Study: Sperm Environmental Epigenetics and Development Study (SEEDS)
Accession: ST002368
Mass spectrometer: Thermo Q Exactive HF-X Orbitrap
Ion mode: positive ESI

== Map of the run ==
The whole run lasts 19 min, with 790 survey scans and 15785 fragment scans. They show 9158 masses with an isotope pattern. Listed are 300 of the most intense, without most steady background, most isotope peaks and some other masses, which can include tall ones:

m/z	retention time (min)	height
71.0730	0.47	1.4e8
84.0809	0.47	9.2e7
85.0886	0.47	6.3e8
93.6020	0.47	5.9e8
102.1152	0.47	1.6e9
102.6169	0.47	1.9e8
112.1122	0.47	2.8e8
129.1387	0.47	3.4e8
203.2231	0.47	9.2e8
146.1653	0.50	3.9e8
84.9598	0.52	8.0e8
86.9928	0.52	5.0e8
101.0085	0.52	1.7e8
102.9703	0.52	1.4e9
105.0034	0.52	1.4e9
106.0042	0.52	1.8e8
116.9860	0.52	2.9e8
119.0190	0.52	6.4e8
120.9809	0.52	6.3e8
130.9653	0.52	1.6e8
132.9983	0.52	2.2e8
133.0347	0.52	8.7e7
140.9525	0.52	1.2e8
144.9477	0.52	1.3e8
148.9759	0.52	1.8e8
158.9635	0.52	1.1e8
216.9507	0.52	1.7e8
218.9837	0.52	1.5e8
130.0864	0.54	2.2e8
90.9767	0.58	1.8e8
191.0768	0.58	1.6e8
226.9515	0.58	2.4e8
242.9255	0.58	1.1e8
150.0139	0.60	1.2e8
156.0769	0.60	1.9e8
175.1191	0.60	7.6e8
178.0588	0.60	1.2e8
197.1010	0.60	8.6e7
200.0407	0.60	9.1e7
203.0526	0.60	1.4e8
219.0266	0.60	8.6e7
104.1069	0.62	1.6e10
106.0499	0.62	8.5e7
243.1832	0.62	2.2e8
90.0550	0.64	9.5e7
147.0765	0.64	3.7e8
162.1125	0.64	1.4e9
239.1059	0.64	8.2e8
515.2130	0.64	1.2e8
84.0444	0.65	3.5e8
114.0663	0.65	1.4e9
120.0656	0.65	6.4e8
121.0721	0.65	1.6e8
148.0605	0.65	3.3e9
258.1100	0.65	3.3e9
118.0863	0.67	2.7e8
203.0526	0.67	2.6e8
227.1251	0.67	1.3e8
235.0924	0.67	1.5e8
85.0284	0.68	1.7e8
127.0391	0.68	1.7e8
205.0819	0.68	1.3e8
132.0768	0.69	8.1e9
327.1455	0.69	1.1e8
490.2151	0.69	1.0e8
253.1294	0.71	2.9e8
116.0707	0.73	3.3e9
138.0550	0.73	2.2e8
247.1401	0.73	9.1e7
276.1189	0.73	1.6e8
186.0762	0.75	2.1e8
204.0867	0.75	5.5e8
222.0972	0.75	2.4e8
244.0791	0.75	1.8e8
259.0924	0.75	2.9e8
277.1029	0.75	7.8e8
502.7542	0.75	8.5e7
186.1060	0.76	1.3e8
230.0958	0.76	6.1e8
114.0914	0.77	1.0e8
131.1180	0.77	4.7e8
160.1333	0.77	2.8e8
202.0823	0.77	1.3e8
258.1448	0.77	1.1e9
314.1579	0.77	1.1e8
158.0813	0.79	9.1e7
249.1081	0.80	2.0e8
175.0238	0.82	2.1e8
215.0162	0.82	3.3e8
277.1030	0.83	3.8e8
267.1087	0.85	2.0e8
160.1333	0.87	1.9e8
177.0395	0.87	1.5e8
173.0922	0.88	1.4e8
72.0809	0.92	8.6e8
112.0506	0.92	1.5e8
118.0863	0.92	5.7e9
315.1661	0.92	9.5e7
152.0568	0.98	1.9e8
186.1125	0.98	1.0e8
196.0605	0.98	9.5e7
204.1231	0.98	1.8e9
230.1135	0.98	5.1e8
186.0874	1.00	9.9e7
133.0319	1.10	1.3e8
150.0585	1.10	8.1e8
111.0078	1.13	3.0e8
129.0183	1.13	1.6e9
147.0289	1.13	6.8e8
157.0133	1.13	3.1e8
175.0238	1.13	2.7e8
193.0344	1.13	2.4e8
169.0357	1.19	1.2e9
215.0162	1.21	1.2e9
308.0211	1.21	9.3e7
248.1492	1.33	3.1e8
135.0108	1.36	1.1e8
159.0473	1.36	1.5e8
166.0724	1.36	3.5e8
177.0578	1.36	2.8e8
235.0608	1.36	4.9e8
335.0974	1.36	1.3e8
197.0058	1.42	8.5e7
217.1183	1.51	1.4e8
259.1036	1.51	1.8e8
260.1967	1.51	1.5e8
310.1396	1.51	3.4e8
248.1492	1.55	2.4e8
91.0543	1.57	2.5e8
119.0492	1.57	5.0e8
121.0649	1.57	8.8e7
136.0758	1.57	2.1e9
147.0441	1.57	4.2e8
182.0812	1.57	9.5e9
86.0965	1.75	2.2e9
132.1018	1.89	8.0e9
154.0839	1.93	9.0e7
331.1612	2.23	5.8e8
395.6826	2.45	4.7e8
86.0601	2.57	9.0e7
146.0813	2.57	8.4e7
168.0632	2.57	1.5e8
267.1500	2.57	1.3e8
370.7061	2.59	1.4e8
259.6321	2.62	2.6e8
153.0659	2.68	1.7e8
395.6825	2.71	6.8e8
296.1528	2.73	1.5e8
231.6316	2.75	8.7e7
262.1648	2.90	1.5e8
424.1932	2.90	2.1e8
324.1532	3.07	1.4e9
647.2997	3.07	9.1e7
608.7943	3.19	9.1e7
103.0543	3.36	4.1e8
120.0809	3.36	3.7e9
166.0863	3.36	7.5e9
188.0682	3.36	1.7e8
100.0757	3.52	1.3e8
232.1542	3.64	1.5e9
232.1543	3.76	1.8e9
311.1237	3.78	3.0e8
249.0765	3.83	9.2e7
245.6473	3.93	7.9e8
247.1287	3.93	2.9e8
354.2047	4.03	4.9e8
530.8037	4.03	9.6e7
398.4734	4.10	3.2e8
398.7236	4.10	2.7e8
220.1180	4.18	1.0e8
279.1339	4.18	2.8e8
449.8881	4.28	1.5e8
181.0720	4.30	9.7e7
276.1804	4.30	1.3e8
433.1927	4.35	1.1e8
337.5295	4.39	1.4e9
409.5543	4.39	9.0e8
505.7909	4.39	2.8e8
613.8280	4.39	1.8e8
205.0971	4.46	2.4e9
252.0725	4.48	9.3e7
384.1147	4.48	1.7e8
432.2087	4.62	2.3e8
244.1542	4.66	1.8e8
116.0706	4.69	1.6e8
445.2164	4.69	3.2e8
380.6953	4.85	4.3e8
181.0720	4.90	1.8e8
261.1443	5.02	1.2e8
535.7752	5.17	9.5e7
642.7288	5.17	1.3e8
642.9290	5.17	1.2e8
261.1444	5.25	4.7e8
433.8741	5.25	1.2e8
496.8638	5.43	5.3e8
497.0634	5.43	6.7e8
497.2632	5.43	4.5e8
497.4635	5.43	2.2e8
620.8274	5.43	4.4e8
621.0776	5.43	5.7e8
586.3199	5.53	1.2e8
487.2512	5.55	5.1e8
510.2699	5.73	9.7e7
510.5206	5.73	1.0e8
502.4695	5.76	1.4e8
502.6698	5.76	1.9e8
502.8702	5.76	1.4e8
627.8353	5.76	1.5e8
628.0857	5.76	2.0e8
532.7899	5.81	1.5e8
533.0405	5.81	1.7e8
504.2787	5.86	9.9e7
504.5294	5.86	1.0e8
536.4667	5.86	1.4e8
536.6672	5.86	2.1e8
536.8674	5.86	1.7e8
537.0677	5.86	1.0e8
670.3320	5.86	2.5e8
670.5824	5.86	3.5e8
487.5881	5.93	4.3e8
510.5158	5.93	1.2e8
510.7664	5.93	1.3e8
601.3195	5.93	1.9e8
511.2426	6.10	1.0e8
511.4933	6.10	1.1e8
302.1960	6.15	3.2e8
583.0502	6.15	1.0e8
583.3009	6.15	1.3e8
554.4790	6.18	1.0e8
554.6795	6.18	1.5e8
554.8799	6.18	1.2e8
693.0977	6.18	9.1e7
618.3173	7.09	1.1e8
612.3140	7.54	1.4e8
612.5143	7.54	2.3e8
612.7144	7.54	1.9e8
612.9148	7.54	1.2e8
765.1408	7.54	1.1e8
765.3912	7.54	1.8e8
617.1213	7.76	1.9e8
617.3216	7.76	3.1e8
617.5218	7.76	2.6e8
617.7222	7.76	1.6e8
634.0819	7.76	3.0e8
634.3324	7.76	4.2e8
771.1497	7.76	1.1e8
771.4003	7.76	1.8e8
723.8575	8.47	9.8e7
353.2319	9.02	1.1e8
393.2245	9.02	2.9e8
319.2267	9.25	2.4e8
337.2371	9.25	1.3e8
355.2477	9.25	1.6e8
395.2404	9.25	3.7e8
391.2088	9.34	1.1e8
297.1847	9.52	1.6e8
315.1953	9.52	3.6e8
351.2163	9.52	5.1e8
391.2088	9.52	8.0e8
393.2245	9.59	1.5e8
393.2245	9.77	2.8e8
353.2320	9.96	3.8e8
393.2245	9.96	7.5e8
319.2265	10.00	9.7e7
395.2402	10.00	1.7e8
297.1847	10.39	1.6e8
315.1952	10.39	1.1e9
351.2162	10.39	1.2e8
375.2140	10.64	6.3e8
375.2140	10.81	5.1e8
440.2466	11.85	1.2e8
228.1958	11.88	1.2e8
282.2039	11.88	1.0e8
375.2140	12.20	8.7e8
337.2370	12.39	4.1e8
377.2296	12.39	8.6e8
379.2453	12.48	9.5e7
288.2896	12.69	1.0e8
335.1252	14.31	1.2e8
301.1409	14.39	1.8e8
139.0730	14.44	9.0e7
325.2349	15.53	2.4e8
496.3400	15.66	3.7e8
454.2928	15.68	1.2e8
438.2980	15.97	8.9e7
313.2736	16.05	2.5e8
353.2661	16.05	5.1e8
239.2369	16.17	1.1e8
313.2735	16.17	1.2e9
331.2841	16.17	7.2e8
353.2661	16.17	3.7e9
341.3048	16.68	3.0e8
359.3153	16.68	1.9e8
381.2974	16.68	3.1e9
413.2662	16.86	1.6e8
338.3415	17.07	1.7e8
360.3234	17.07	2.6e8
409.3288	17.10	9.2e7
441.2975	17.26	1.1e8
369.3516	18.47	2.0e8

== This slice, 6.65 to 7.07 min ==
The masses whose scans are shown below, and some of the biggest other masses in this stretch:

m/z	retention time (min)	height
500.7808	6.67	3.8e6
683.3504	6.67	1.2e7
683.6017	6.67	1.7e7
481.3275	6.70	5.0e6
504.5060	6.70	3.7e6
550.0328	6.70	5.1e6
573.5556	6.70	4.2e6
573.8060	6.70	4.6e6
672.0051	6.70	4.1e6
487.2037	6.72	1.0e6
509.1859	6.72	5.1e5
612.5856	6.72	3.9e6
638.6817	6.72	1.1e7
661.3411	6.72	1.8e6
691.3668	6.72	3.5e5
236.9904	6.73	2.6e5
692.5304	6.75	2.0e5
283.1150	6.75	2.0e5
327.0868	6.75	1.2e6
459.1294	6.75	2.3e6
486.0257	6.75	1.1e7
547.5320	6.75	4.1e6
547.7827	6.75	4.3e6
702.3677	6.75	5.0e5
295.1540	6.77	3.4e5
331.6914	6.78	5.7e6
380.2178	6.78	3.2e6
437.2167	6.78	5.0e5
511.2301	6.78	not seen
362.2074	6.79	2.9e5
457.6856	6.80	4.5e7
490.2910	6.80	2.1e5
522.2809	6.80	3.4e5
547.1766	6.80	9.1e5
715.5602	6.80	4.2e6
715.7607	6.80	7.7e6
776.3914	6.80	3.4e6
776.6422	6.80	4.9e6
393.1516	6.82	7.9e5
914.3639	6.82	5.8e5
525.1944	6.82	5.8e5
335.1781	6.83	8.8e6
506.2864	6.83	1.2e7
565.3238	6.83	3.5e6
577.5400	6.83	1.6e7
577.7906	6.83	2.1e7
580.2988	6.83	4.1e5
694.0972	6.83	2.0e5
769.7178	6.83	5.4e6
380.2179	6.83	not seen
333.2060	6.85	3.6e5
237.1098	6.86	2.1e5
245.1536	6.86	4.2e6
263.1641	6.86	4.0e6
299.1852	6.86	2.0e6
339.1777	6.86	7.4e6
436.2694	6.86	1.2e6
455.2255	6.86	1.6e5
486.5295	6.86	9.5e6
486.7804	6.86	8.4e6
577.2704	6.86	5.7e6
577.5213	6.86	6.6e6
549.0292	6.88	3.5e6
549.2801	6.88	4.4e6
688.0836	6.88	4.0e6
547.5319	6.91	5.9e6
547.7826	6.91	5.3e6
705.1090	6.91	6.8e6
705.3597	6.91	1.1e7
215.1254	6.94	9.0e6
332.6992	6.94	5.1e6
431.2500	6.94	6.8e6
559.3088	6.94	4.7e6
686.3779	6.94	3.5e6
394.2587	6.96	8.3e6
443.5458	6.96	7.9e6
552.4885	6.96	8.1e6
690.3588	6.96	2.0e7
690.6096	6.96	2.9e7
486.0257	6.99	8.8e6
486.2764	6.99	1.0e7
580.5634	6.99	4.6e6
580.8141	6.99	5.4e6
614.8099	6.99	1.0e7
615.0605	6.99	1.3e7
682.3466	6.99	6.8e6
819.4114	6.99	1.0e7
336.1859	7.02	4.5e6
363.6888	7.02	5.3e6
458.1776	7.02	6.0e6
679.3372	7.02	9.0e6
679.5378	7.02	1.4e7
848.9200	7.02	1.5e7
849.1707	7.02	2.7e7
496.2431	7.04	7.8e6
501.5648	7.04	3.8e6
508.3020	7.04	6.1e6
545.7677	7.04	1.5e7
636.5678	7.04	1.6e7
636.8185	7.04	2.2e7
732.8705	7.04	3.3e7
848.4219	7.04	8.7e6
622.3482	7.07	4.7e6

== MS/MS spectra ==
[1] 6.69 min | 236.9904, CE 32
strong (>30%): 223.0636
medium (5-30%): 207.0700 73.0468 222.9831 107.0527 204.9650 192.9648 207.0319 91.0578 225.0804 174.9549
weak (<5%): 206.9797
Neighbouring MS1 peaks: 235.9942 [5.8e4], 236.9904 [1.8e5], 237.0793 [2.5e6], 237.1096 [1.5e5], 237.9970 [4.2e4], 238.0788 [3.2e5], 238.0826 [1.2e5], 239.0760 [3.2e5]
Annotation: Reads as siloxane background ion. (p = 0.95) The spectrum may be mixed.

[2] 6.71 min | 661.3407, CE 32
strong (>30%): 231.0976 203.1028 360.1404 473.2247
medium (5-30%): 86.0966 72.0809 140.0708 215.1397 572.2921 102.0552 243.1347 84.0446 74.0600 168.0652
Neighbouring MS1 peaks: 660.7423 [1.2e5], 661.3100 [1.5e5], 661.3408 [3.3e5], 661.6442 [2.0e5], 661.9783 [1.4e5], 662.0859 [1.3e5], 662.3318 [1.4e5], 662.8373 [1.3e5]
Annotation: Tentatively CCC(C)C(NC(=O)C(CCC(=O)O)NC(=O)C(CCC(=O)O)NC(=O)C(NC(=O)C(N)C(C)C)C(C)O)C(=O)NC(C)C(=O)O or a related isomer (C28H48N6O12, [M+H]+). (p = 0.51) Class: Carboxylic acids and derivatives. The spectrum may be mixed.
Candidates for C28H48N6O12 [M+H]+, with the chance of each:
- CC(C)CC(NC(=O)C(CCC(=O)O)NC(=O)C(CCC(=O)O)NC(=O)C(N)C(C)O)C(=O)NC(C(=O)NC(C)C(=O)O)C(C)C (in silico) (0.04)
- CCC(C)C(NC(=O)C(CCC(=O)O)NC(=O)C(CCC(=O)O)NC(=O)C(NC(=O)C(N)C(C)C)C(C)O)C(=O)NC(C)C(=O)O (0.04)
- CCC(C)C(NC(=O)C(CCC(=O)O)NC(=O)C(CCC(=O)O)NC(=O)C(N)C(C)O)C(=O)NC(C(=O)NC(C)C(=O)O)C(C)C (in silico) (0.03)
- other (0.89)
Peak formulas, by exact mass:
- 72.0809 C4H10N+
- 74.0600 C3H8NO+
- 84.0446 C4H6NO+
- 86.0966 C5H12N+
- 102.0552 C4H8NO2+
- 140.0708 C7H10NO2+
- 168.0652 C8H10NO3+
- 203.1028 C8H15N2O4+
- 215.1397 C10H19N2O3+
- 231.0976 C9H15N2O5+
- 360.1404 C14H22N3O8+
- 473.2247 C20H33N4O9+
- 572.2921 C25H42N5O10+

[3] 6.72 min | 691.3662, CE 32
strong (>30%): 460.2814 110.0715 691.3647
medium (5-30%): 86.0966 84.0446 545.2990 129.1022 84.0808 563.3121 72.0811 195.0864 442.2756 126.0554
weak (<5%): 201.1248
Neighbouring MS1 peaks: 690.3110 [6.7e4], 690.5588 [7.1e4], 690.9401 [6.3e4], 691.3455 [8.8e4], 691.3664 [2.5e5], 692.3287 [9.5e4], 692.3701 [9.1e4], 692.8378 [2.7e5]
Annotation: Small ions: 129.1022 C6H13N2O+, 126.0554 C6H8NO2+, 110.0715 C5H8N3+, 86.0966 C5H12N+, 84.0808 C5H10N+, 84.0446 C4H6NO+, 72.0811 C4H10N+. Formula: undetermined. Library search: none.

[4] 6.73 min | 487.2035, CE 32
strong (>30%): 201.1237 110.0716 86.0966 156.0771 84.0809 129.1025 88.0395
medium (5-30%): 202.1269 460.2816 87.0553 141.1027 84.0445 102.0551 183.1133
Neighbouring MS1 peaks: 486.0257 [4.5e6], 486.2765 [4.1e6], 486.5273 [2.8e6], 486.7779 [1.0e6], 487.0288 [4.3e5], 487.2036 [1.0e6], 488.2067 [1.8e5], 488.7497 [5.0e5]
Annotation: C20H31N4O10+; most likely C20H30N4O10 as [M+H]+. No structure assigned. A better scan would help confirm this. (p = 0.71) The spectrum may be mixed.
Peak formulas, by exact mass:
- 84.0445 C4H6NO+
- 84.0809 C5H10N+
- 86.0966 C5H12N+
- 87.0553 C3H7N2O+
- 88.0395 C3H6NO2+
- 102.0551 C4H8NO2+
- 110.0716 C5H8N3+
- 129.1025 C6H13N2O+
- 141.1027 C7H13N2O+
- 156.0771 C6H10N3O2+
- 183.1133 C9H15N2O2+
- 201.1237 C9H17N2O3+

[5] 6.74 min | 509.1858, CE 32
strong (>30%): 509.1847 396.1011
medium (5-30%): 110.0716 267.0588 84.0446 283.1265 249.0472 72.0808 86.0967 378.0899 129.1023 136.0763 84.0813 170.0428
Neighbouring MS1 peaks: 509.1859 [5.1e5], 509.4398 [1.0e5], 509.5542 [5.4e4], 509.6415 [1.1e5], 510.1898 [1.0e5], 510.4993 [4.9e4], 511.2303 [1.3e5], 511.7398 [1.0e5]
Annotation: Comes out with scan 4, and together they fit one molecule, C20H30N4O10, as [M+H]+ there and [M+Na]+ here. That would make the ion C20H30N4NaO10+.
Peak formulas, by exact mass:
- 72.0808 C4H10N+
- 84.0446 C4H6NO+
- 84.0813 C5H10N+
- 86.0967 C5H12N+
- 110.0716 C5H8N3+
- 129.1023 C6H13N2O+
- 136.0763 C8H10NO+
- 170.0428 C5H9NNaO4+
- 249.0472 C6H9N4O7+
- 267.0588 C9H12N2NaO6+
- 283.1265 C11H20N2NaO5+
- 378.0899 C14H17N3NaO8+
- 396.1011 C14H19N3NaO9+
- 509.1847 C20H30N4NaO10+ precursor

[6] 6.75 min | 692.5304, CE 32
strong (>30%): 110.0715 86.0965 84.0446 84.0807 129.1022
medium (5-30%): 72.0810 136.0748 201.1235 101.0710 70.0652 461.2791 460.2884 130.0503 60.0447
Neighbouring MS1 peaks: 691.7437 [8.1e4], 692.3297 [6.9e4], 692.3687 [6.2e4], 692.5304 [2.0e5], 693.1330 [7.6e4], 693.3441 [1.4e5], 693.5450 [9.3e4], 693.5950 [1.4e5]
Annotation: Small ions: 130.0503 C5H8NO3+, 129.1022 C6H13N2O+, 110.0715 C5H8N3+, 101.0710 C4H9N2O+, 86.0965 C5H12N+, 84.0807 C5H10N+, 84.0446 C4H6NO+, 72.0810 C4H10N+, 70.0652 C4H8N+, 60.0447 C2H6NO+. Formula: undetermined. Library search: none. The spectrum may be mixed.

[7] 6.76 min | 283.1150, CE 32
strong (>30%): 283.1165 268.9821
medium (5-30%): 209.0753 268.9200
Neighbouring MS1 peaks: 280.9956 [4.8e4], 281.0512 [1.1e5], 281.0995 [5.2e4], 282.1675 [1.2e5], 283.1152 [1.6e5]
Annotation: Best ion formula, uncertain: C12H20NaO6+. A better scan would help confirm this.

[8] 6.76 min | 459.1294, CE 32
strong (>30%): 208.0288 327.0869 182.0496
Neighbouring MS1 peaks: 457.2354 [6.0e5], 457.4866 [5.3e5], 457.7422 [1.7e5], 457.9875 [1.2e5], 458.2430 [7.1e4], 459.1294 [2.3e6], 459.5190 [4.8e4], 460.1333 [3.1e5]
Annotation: [M+H]+ of C16H22N6O8S, probably CSc1nc(NC(=O)NC(C(=O)O)C(C)O)c2ncn(C3OC(CO)C(O)C3O)c2n1. (p = 0.74). Class: Purine nucleosides.
Candidates for C16H22N6O8S [M+H]+, with the chance of each:
- CSc1nc(NC(=O)NC(C(=O)O)C(C)O)c2ncn(C3OC(CO)C(O)C3O)c2n1 (0.74)
- other (0.26)
Peak formulas, by exact mass:
- 182.0496 C6H8N5S+
- 208.0288 C7H6N5OS+
- 327.0869 C11H15N6O4S+ from *n1cnc2c(NC(=O)NC(C(=O)O)C(C)O)nc(SC)nc21

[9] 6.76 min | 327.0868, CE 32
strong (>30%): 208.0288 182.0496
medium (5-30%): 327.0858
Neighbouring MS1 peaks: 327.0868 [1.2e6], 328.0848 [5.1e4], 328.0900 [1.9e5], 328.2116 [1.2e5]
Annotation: Appears at about the same time as scan 8, whose fragments include this mass, so it may be a piece broken off in the ion source. Going by this scan only: Tentatively CSc1nc(NC(=O)NC(C(=O)O)C(C)O)c2[nH]cnc2n1 (C11H14N6O4S, [M+H]+). (p = 0.55).
Candidates for C11H14N6O4S [M+H]+, with the chance of each:
- CSc1nc(NC(=O)NC(C(=O)O)C(C)O)c2[nH]cnc2n1 (0.55)
- other (0.45)
Peak formulas, by exact mass:
- 182.0496 C6H8N5S+
- 208.0288 C7H6N5OS+
- 327.0858 C11H15N6O4S+ precursor

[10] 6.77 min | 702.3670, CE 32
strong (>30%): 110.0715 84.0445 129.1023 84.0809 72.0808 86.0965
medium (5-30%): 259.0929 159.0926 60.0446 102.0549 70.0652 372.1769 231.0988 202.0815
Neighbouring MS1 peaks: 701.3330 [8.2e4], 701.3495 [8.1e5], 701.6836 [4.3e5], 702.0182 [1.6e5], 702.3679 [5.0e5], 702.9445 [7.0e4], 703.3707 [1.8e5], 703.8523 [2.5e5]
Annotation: Best ion formula, uncertain: C30H52N7O12+. This ion alone may not settle the call. (p = 0.76) The spectrum may be mixed.
Peak formulas, by exact mass:
- 60.0446 C2H6NO+
- 70.0652 C4H8N+
- 72.0808 C4H10N+
- 84.0445 C4H6NO+
- 84.0809 C5H10N+
- 86.0965 C5H12N+
- 102.0549 C4H8NO2+
- 110.0715 C5H8N3+
- 129.1023 C6H13N2O+
- 159.0926 C10H11N2+
- 202.0815 C7H12N3O4+
- 231.0988 C10H11N6O+
- 259.0929 C10H15N2O6+

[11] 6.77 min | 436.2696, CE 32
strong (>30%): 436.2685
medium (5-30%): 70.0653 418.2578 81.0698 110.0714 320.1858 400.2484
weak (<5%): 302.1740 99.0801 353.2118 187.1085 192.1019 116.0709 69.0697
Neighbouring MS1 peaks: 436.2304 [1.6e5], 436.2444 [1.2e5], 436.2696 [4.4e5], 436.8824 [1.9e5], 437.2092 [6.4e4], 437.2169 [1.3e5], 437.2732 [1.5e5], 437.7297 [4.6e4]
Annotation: Best ion formula, uncertain: C24H38NO6+. (p = 0.89) The spectrum may be mixed.
Peak formulas, by exact mass:
- 69.0697 C5H9+
- 70.0653 C4H8N+
- 81.0698 C6H9+
- 99.0801 C6H11O+
- 116.0709 C5H10NO2+
- 192.1019 C11H14NO2+
- 320.1858 C18H26NO4+
- 353.2118 C23H29O3+
- 400.2484 C24H34NO4+
- 418.2578 C24H36NO5+
- 436.2685 C24H38NO6+ precursor

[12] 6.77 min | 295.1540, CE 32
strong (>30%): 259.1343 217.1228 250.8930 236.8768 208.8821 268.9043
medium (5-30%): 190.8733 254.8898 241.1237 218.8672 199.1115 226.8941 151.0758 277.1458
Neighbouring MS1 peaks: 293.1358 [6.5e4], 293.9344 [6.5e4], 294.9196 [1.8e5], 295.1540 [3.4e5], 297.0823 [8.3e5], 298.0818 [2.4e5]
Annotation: C16H23O5+; most likely C16H22O5 as [M+H]+. No structure assigned.

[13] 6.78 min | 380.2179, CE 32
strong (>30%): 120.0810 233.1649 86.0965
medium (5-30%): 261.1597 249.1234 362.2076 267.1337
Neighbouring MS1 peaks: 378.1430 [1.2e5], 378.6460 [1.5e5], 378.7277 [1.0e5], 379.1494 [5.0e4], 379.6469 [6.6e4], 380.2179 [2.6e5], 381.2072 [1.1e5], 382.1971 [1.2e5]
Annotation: C19H30N3O5+; most likely C19H29N3O5 as [M+H]+. No structure assigned. (p = 0.99). Class: Polypeptides.
Candidates for C19H29N3O5 [M+H]+, with the chance of each:
- Ile-Phe-Thr, CCC(C)C(N)C(=O)NC(Cc1ccccc1)C(=O)NC(C(=O)O)C(C)O (0.22)
- Leu-Phe-Thr, CC(C)CC(N)C(=O)NC(Cc1ccccc1)C(=O)NC(C(=O)O)C(C)O (0.19)
- other (0.59)
Peak formulas, by exact mass:
- 86.0965 C5H12N+
- 120.0810 C8H10N+
- 233.1649 C14H21N2O+
- 249.1234 C13H17N2O3+
- 261.1597 C15H21N2O2+
- 267.1337 C13H19N2O4+
- 362.2076 C19H28N3O4+

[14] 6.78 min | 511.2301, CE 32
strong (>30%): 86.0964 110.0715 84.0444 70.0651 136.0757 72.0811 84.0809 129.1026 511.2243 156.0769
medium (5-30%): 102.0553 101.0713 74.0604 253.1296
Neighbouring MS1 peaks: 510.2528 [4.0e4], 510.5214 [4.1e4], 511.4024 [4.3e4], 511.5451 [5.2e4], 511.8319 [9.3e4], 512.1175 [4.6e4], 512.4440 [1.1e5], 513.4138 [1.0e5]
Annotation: Best ion formula, uncertain: C25H31N6O6+. (p = 0.63).
Peak formulas, by exact mass:
- 70.0651 C4H8N+
- 72.0811 C4H10N+
- 74.0604 C3H8NO+
- 84.0444 C4H6NO+
- 84.0809 C5H10N+
- 86.0964 C5H12N+
- 101.0713 C4H9N2O+
- 102.0553 C4H8NO2+
- 110.0715 C5H8N3+
- 129.1026 C6H13N2O+
- 136.0757 C8H10NO+
- 156.0769 C6H10N3O2+
- 253.1296 C11H17N4O3+
- 511.2243 C25H31N6O6+ precursor

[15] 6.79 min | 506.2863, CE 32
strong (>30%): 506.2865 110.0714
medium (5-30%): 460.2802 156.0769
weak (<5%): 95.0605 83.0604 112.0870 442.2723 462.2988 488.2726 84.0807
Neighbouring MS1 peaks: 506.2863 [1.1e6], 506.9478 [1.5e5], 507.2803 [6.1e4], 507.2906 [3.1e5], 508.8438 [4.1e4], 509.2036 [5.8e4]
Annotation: C26H40N3O7+; most likely C26H39N3O7 as [M+H]+. No structure assigned. (p = 0.86).
Peak formulas, by exact mass:
- 83.0604 C4H7N2+
- 84.0807 C5H10N+
- 95.0605 C5H7N2+
- 110.0714 C5H8N3+
- 112.0870 C5H10N3+
- 156.0769 C6H10N3O2+
- 460.2802 C25H38N3O5+
- 506.2865 C26H40N3O7+ precursor

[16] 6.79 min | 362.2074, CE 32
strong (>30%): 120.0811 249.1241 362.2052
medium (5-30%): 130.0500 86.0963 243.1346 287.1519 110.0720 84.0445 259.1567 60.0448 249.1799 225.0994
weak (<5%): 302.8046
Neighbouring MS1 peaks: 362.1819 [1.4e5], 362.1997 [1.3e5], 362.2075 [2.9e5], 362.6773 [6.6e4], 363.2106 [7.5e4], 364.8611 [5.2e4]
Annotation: Best ion formula, uncertain: C19H28N3O4+. (p = 0.66) The spectrum may be mixed.
Peak formulas, by exact mass:
- 60.0448 C2H6NO+
- 84.0445 C4H6NO+
- 86.0963 C5H12N+
- 110.0720 C5H8N3+
- 120.0811 C8H10N+
- 130.0500 C5H8NO3+
- 243.1346 C11H19N2O4+
- 249.1241 C13H17N2O3+
- 287.1519 C17H21NO3+•
- 362.2052 C19H28N3O4+ precursor

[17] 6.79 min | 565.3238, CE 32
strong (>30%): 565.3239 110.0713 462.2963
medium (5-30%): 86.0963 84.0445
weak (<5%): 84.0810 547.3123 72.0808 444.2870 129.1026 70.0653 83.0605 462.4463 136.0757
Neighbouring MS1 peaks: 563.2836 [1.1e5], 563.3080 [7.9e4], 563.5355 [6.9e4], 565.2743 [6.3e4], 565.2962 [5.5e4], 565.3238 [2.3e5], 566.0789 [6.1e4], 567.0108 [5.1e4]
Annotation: Formula candidates: C28H45N4O8+, score 0.61. The first would be C28H44N4O8 as [M+H]+. Under C28H45N4O8+: assigned ions: 547.3123 C28H43N4O7+, 462.2963 C25H40N3O5+, 444.2870 C25H38N3O4+, 136.0757 C8H10NO+, 129.1026 C6H13N2O+, 110.0713 C5H8N3+, 86.0963 C5H12N+, 84.0810 C5H10N+, 84.0445 C4H6NO+, 83.0605 C4H7N2+, 72.0808 C4H10N+, 70.0653 C4H8N+. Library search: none.

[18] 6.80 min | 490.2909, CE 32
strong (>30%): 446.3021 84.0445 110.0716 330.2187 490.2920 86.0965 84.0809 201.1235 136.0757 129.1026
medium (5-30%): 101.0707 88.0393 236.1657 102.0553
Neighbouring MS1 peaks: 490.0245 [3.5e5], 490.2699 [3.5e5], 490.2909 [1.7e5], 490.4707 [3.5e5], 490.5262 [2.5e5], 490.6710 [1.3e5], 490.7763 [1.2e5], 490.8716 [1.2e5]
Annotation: Ion formula C26H40N3O6+; adduct and structure open. Possibly formed in the source. (p = 0.97).
Peak formulas, by exact mass:
- 84.0445 C4H6NO+
- 84.0809 C5H10N+
- 86.0965 C5H12N+
- 88.0393 C3H6NO2+
- 101.0707 C4H9N2O+
- 102.0553 C4H8NO2+
- 110.0716 C5H8N3+
- 129.1026 C6H13N2O+
- 136.0757 C8H10NO+
- 201.1235 C9H17N2O3+
- 236.1657 C14H22NO2+
- 330.2187 C19H28N3O2+
- 446.3021 C25H40N3O4+
- 490.2920 C26H40N3O6+ precursor

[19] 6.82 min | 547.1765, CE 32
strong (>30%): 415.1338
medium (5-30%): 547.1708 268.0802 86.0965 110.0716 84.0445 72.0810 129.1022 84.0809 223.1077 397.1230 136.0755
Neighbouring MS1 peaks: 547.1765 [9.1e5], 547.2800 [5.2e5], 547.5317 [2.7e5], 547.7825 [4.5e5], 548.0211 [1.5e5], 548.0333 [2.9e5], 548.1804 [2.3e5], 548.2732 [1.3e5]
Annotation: Best ion formula, uncertain: C21H28N6NaO10+. (p = 0.69) Class: Purine nucleosides. The spectrum may be mixed.
Candidates for C21H28N6O10 [M+Na]+, with the chance of each:
- COC(=O)NC(C(=O)OC)C(O)Cc1c(C)nc2n(C)c3c(ncn3C3OC(CO)C(O)C3O)c(=O)n12 (0.47)
- other (0.53)
Peak formulas, by exact mass:
- 72.0810 C4H10N+
- 84.0445 C4H6NO+
- 84.0809 C5H10N+
- 86.0965 C5H12N+
- 110.0716 C5H8N3+
- 129.1022 C6H13N2O+
- 136.0755 C8H10NO+
- 223.1077 C11H15N2O3+
- 415.1338 C16H20N6NaO6+
- 547.1708 C21H28N6NaO10+ precursor

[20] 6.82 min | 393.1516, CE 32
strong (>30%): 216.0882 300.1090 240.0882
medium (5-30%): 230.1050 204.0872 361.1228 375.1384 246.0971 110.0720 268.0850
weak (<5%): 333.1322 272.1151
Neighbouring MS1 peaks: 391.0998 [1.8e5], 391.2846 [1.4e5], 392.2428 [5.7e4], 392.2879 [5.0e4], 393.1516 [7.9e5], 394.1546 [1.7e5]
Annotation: Tentatively COC(=O)NC(C(=O)OC)C(O)Cc1c(C)nc2n(C)c3nc[nH]c3c(=O)n12 (C16H20N6O6, [M+H]+). (p = 0.67). Class: Carboxylic acids and derivatives.
Candidates for C16H20N6O6 [M+H]+, with the chance of each:
- COC(=O)NC(C(=O)OC)C(O)Cc1c(C)nc2n(C)c3nc[nH]c3c(=O)n12 (0.67)
- COC(=O)NC(CC(O)c1c(C)nc2n(C)c3nc[nH]c3c(=O)n12)C(=O)OC (in silico) (0.03)
- other (0.30)
Peak formulas, by exact mass:
- 110.0720 C5H8N3+
- 216.0882 C10H10N5O+
- 240.0882 C12H10N5O+
- 246.0971 C10H16NO6+
- 272.1151 C13H14N5O2+
- 300.1090 C14H14N5O3+

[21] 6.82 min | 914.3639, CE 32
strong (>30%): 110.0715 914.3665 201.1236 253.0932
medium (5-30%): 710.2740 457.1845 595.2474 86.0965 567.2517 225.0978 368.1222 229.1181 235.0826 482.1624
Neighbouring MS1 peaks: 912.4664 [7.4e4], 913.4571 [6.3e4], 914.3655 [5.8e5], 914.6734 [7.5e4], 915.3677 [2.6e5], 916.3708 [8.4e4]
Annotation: Small ions: 110.0715 C5H8N3+, 86.0965 C5H12N+. Formula: undetermined. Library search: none.

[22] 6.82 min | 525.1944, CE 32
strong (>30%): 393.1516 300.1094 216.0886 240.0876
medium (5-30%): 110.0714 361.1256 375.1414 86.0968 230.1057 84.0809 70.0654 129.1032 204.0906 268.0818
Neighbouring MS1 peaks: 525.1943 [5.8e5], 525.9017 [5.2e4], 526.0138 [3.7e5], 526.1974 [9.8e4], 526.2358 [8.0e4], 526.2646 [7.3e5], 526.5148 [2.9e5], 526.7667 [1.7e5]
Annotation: Tentatively COC(=O)NC(C(=O)OC)C(O)Cc1c(C)nc2n(C)c3c(ncn3C3OC(CO)C(O)C3O)c(=O)n12 (C21H28N6O10, [M+H]+). (p = 0.56).
Candidates for C21H28N6O10 [M+H]+, with the chance of each:
- COC(=O)NC(C(=O)OC)C(O)Cc1c(C)nc2n(C)c3c(ncn3C3OC(CO)C(O)C3O)c(=O)n12 (0.56)
- other (0.44)
Peak formulas, by exact mass:
- 70.0654 C4H8N+
- 84.0809 C5H10N+
- 86.0968 C5H12N+
- 110.0714 C5H8N3+
- 129.1032 C6H13N2O+
- 216.0886 C10H10N5O+
- 268.0818 C12H14NO6+
- 300.1094 C14H14N5O3+
- 393.1516 C16H21N6O6+

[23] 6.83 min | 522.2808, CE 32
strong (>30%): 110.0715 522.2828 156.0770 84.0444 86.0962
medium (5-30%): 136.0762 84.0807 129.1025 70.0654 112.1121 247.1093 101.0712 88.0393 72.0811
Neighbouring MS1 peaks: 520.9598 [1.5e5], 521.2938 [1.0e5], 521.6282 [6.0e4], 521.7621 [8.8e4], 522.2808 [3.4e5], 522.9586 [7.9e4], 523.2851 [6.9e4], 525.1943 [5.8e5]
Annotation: Formula candidates: C26H40N3O8+, score 0.61. The first would be C26H39N3O8 as [M+H]+. Under C26H40N3O8+: fragment formulas: 156.0770 C6H10N3O2+, 136.0762 C8H10NO+, 129.1025 C6H13N2O+, 112.1121 C7H14N+, 110.0715 C5H8N3+, 101.0712 C4H9N2O+, 88.0393 C3H6NO2+, 86.0962 C5H12N+, 84.0807 C5H10N+, 84.0444 C4H6NO+, 72.0811 C4H10N+, 70.0654 C4H8N+. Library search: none.

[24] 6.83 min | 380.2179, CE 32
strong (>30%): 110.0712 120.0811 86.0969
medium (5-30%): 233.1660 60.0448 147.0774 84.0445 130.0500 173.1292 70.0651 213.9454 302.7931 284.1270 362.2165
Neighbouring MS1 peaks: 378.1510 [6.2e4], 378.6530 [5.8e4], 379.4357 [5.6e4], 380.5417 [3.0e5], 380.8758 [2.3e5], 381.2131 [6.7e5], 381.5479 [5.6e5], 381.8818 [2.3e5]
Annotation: C19H30N3O5+; most likely C19H29N3O5 as [M+H]+. No structure assigned. (p = 0.97).
Peak formulas, by exact mass:
- 60.0448 C2H6NO+
- 70.0651 C4H8N+
- 84.0445 C4H6NO+
- 86.0969 C5H12N+
- 110.0712 C5H8N3+
- 120.0811 C8H10N+
- 130.0500 C5H8NO3+
- 147.0774 C5H11N2O3+
- 173.1292 C8H17N2O2+
- 233.1660 C14H21N2O+

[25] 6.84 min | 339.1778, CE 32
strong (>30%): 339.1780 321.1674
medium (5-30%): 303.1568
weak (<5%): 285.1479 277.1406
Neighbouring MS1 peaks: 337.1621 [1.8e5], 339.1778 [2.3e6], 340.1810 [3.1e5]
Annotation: Ion formula C16H28NaO6+; adduct and structure open. (p = 0.95).
Candidates for C16H28O6 [M+Na]+, with the chance of each:
- CC(O)CCCC(O)C=CC1C(O)CC(O)C1CCC(=O)O (0.20)
- 2,3,4,5-tetranor-thromboxane B1, CCCCCC(O)C=CC1OC(O)CC(O)C1CCC(=O)O (0.09)
- other (0.71)
Peak formulas, by exact mass:
- 277.1406 C14H22NaO4+
- 321.1674 C16H26NaO5+
- 339.1780 C16H28NaO6+ precursor

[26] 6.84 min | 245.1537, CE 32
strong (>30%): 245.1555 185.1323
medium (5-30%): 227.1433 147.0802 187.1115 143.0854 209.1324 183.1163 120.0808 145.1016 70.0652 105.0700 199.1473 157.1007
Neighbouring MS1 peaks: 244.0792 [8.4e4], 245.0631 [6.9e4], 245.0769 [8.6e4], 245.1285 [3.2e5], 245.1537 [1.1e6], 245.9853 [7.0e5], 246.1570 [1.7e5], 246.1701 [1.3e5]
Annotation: Neutral losses: H2O to 227.1433, 2 H2O to 209.1324, CH2O2 to 199.1473, C2H4O2 to 185.1323. Small ions: 145.1016 C11H13+, 143.0854 C11H11+, 105.0700 C8H9+, 70.0652 C4H8N+. Formula: undetermined. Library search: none.

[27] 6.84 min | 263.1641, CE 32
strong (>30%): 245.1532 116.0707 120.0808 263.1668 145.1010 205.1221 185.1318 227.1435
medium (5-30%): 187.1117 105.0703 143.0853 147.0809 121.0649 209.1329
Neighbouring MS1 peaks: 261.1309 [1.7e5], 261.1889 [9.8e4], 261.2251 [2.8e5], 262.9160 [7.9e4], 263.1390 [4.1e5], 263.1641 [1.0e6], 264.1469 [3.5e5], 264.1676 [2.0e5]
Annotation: Neutral losses: H2O to 245.1532, 2 H2O to 227.1435, 3 H2O to 209.1329. Small ions: 145.1010 C11H13+, 143.0853 C11H11+, 121.0649 C8H9O+, 105.0703 C8H9+. Formula: undetermined. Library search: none.

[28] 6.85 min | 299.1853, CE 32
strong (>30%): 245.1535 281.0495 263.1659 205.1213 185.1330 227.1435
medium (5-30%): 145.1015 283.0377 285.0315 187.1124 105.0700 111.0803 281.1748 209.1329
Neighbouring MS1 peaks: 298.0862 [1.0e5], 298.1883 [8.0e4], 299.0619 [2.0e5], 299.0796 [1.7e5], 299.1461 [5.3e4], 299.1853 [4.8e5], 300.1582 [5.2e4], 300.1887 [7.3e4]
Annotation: C16H27O5+; most likely C16H26O5 as [M+H]+. No structure assigned. (p = 0.75).
Peak formulas, by exact mass:
- 105.0700 C8H9+
- 111.0803 C7H11O+
- 145.1015 C11H13+
- 185.1330 C14H17+
- 187.1124 C13H15O+
- 209.1329 C16H17+
- 227.1435 C16H19O+
- 245.1535 C16H21O2+
- 281.1748 C16H25O4+

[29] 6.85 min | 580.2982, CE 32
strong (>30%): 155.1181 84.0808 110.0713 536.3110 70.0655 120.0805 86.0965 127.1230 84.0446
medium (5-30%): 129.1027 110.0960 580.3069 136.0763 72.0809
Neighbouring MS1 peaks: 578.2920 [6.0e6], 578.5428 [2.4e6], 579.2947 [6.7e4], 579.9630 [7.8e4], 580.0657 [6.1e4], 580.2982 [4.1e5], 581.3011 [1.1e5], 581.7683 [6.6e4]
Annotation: Small ions: 155.1181 C8H15N2O+, 136.0763 C8H10NO+, 129.1027 C6H13N2O+, 127.1230 C7H15N2+, 120.0805 C8H10N+, 110.0960 C7H12N+, 110.0713 C5H8N3+, 86.0965 C5H12N+, 84.0808 C5H10N+, 84.0446 C4H6NO+, 72.0809 C4H10N+, 70.0655 C4H8N+. Formula: undetermined. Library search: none.

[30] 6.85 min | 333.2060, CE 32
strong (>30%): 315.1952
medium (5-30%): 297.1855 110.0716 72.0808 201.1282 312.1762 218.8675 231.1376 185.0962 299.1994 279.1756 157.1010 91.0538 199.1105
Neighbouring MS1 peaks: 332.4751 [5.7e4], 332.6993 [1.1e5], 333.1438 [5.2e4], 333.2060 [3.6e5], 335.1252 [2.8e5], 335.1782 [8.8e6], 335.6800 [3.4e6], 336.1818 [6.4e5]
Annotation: Best ion formula, uncertain: C20H29O4+. (p = 0.87).
Peak formulas, by exact mass:
- 91.0538 C7H7+
- 157.1010 C12H13+
- 185.0962 C13H13O+
- 201.1282 C14H17O+
- 231.1376 C15H19O2+
- 279.1756 C20H23O+
- 297.1855 C20H25O2+
- 315.1952 C20H27O3+

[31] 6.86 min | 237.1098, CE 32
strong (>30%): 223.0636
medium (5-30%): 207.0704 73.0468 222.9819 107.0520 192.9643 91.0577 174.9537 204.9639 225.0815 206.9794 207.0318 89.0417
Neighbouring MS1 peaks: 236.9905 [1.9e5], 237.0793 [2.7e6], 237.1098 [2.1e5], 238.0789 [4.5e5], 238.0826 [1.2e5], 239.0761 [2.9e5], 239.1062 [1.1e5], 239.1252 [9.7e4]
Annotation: Reads as siloxane background ion. (p = 0.95) The spectrum may be mixed.

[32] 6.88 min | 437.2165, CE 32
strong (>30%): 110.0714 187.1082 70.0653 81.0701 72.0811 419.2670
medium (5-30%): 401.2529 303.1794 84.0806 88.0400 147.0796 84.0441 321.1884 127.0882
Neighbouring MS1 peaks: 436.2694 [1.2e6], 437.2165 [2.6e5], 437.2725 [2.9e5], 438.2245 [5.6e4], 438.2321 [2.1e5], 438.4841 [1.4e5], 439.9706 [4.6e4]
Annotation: Small ions: 110.0714 C5H8N3+, 88.0400 C3H6NO2+, 84.0806 C5H10N+, 84.0441 C4H6NO+, 81.0701 C6H9+, 72.0811 C4H10N+, 70.0653 C4H8N+. Formula: undetermined. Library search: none. The spectrum may be mixed.

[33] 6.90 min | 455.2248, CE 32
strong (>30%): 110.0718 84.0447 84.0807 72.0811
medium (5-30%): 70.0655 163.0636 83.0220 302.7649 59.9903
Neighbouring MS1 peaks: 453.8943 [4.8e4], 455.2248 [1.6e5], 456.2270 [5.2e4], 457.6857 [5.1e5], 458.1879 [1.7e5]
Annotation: Small ions: 84.0807 C5H10N+, 84.0447 C4H6NO+, 72.0811 C4H10N+, 70.0655 C4H8N+. Formula: undetermined. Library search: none.

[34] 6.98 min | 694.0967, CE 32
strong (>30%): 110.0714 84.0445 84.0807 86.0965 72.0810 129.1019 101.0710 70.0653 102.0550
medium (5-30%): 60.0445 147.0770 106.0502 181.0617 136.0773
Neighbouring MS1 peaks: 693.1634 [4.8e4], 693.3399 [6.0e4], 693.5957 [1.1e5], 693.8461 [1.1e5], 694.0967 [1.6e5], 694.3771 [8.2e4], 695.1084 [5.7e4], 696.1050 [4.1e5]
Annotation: Small ions: 147.0770 C5H11N2O3+, 110.0714 C5H8N3+, 106.0502 C3H8NO3+, 102.0550 C4H8NO2+, 101.0710 C4H9N2O+, 86.0965 C5H12N+, 84.0807 C5H10N+, 84.0445 C4H6NO+, 72.0810 C4H10N+, 70.0653 C4H8N+, 60.0445 C2H6NO+. Formula: undetermined. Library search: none. The spectrum may be mixed.

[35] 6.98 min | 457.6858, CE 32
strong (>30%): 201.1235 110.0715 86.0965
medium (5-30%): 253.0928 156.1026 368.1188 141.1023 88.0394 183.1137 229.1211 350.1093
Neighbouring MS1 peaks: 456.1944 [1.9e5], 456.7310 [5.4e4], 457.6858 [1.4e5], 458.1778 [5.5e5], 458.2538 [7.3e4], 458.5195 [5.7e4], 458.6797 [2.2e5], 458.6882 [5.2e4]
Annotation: Small ions: 156.1026 C8H14NO2+, 141.1023 C7H13N2O+, 110.0715 C5H8N3+, 88.0394 C3H6NO2+, 86.0965 C5H12N+. Formula: undetermined. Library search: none. The spectrum may be mixed.

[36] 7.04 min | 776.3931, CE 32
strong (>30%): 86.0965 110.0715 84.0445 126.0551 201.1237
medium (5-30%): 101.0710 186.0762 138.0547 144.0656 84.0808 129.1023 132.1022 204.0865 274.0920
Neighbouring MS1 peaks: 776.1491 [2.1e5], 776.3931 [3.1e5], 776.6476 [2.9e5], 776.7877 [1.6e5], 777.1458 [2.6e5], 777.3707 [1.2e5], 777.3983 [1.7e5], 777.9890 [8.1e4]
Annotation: Small ions: 144.0656 C6H10NO3+, 138.0547 C7H8NO2+, 132.1022 C6H14NO2+, 129.1023 C6H13N2O+, 126.0551 C6H8NO2+, 110.0715 C5H8N3+, 101.0710 C4H9N2O+, 86.0965 C5H12N+, 84.0808 C5H10N+, 84.0445 C4H6NO+. Formula: undetermined. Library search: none. The spectrum may be mixed.

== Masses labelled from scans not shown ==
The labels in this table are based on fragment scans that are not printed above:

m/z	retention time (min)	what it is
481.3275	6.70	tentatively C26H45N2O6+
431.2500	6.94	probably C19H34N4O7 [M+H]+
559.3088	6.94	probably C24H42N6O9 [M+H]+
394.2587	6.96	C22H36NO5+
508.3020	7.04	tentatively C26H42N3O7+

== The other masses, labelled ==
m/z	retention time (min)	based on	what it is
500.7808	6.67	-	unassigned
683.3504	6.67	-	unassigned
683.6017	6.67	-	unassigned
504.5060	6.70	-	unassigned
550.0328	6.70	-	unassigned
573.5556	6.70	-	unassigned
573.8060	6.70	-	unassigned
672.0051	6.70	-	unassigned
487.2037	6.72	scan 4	probably C20H30N4O10 [M+H]+ (the spectrum may be mixed)
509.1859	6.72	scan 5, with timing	probably [M+Na]+ of the molecule that gives 487.2037 (C20H30N4O10)
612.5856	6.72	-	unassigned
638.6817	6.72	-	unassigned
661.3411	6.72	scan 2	tentatively CCC(C)C(NC(=O)C(CCC(=O)O)NC(=O)C(CCC(=O)O)NC(=O)C(NC(=O)C(N)C(C)C)C(C)O)C(=O)NC(C)C(=O)O or an isomer, C28H48N6O12 [M+H]+ (the spectrum may be mixed)
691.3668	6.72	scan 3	unassigned
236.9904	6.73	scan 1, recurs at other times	probably a siloxane background ion (perhaps background, or a peak's tail)
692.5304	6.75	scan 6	unassigned
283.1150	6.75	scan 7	tentatively C12H20NaO6+
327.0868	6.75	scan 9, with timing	tentatively CSc1nc(NC(=O)NC(C(=O)O)C(C)O)c2[nH]cnc2n1, C11H14N6O4S [M+H]+, though it may just be an in-source fragment of the molecule that gives 459.1294 (C16H22N6O8S)
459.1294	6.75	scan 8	likely CSc1nc(NC(=O)NC(C(=O)O)C(C)O)c2ncn(C3OC(CO)C(O)C3O)c2n1, C16H22N6O8S [M+H]+
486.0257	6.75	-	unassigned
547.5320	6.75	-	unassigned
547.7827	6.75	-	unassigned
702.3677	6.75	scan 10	tentatively C30H52N7O12+ (the spectrum may be mixed)
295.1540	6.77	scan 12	probably C16H22O5 [M+H]+
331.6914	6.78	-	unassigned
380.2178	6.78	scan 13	probably C19H29N3O5 [M+H]+
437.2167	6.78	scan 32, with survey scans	probably an isotope peak of 436.8822
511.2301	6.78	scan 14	tentatively C25H31N6O6+ (not in the survey scan, so doubtful)
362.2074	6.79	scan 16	tentatively C19H28N3O4+ (the spectrum may be mixed)
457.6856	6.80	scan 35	unassigned
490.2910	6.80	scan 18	probably C26H40N3O6+
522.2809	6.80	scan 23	unassigned
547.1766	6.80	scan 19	tentatively C21H28N6NaO10+ (the spectrum may be mixed)
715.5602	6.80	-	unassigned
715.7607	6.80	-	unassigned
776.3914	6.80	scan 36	unassigned
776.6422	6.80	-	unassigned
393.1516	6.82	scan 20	tentatively COC(=O)NC(C(=O)OC)C(O)Cc1c(C)nc2n(C)c3nc[nH]c3c(=O)n12, C16H20N6O6 [M+H]+
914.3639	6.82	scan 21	unassigned
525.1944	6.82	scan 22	tentatively COC(=O)NC(C(=O)OC)C(O)Cc1c(C)nc2n(C)c3c(ncn3C3OC(CO)C(O)C3O)c(=O)n12, C21H28N6O10 [M+H]+
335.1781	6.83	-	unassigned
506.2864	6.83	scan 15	probably C26H39N3O7 [M+H]+
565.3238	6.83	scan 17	unassigned
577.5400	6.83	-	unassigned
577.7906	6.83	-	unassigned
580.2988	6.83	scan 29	unassigned
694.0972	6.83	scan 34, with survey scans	probably an isotope peak of 693.5939
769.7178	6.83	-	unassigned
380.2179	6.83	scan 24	probably C19H29N3O5 [M+H]+ (not in the survey scan, so doubtful)
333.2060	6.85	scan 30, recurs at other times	tentatively C20H29O4+ (perhaps background, or a peak's tail)
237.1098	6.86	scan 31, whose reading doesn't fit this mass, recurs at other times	unassigned (perhaps background, or a peak's tail)
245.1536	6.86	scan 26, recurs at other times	unassigned (perhaps background, or a peak's tail)
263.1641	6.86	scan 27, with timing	probably [M+H-2H2O]+ of the molecule that gives 299.1852 (C16H26O5)
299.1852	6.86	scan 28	probably C16H26O5 [M+H]+
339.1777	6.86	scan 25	C16H28NaO6+
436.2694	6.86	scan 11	tentatively C24H38NO6+ (the spectrum may be mixed)
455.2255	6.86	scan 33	unassigned
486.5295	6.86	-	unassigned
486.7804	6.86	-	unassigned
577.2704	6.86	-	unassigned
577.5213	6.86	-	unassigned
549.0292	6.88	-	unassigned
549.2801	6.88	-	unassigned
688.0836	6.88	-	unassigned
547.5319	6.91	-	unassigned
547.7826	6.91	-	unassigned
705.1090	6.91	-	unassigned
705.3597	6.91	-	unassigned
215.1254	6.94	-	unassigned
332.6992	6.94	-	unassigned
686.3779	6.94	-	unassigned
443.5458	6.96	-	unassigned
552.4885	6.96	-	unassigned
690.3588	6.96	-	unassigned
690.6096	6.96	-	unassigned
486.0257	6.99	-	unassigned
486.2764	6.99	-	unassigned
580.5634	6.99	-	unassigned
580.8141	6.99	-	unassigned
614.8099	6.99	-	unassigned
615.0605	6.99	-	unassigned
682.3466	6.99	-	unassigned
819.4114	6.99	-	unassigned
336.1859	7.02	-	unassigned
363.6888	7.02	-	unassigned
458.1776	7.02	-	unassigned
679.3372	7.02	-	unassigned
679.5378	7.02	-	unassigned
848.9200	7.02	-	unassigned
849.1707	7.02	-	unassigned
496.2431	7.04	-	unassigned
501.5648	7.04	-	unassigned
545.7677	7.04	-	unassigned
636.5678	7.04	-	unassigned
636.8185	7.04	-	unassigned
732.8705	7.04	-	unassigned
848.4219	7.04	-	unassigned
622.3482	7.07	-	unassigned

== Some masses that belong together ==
- At 6.72 min, 2 masses probably come from one molecule, C20H30N4O10: 487.2037 [M+H]+ and 509.1859 [M+Na]+.
- At 6.86 min, 2 masses probably come from one molecule, C16H26O5: 299.1852 [M+H]+ and 263.1641 [M+H-2H2O]+.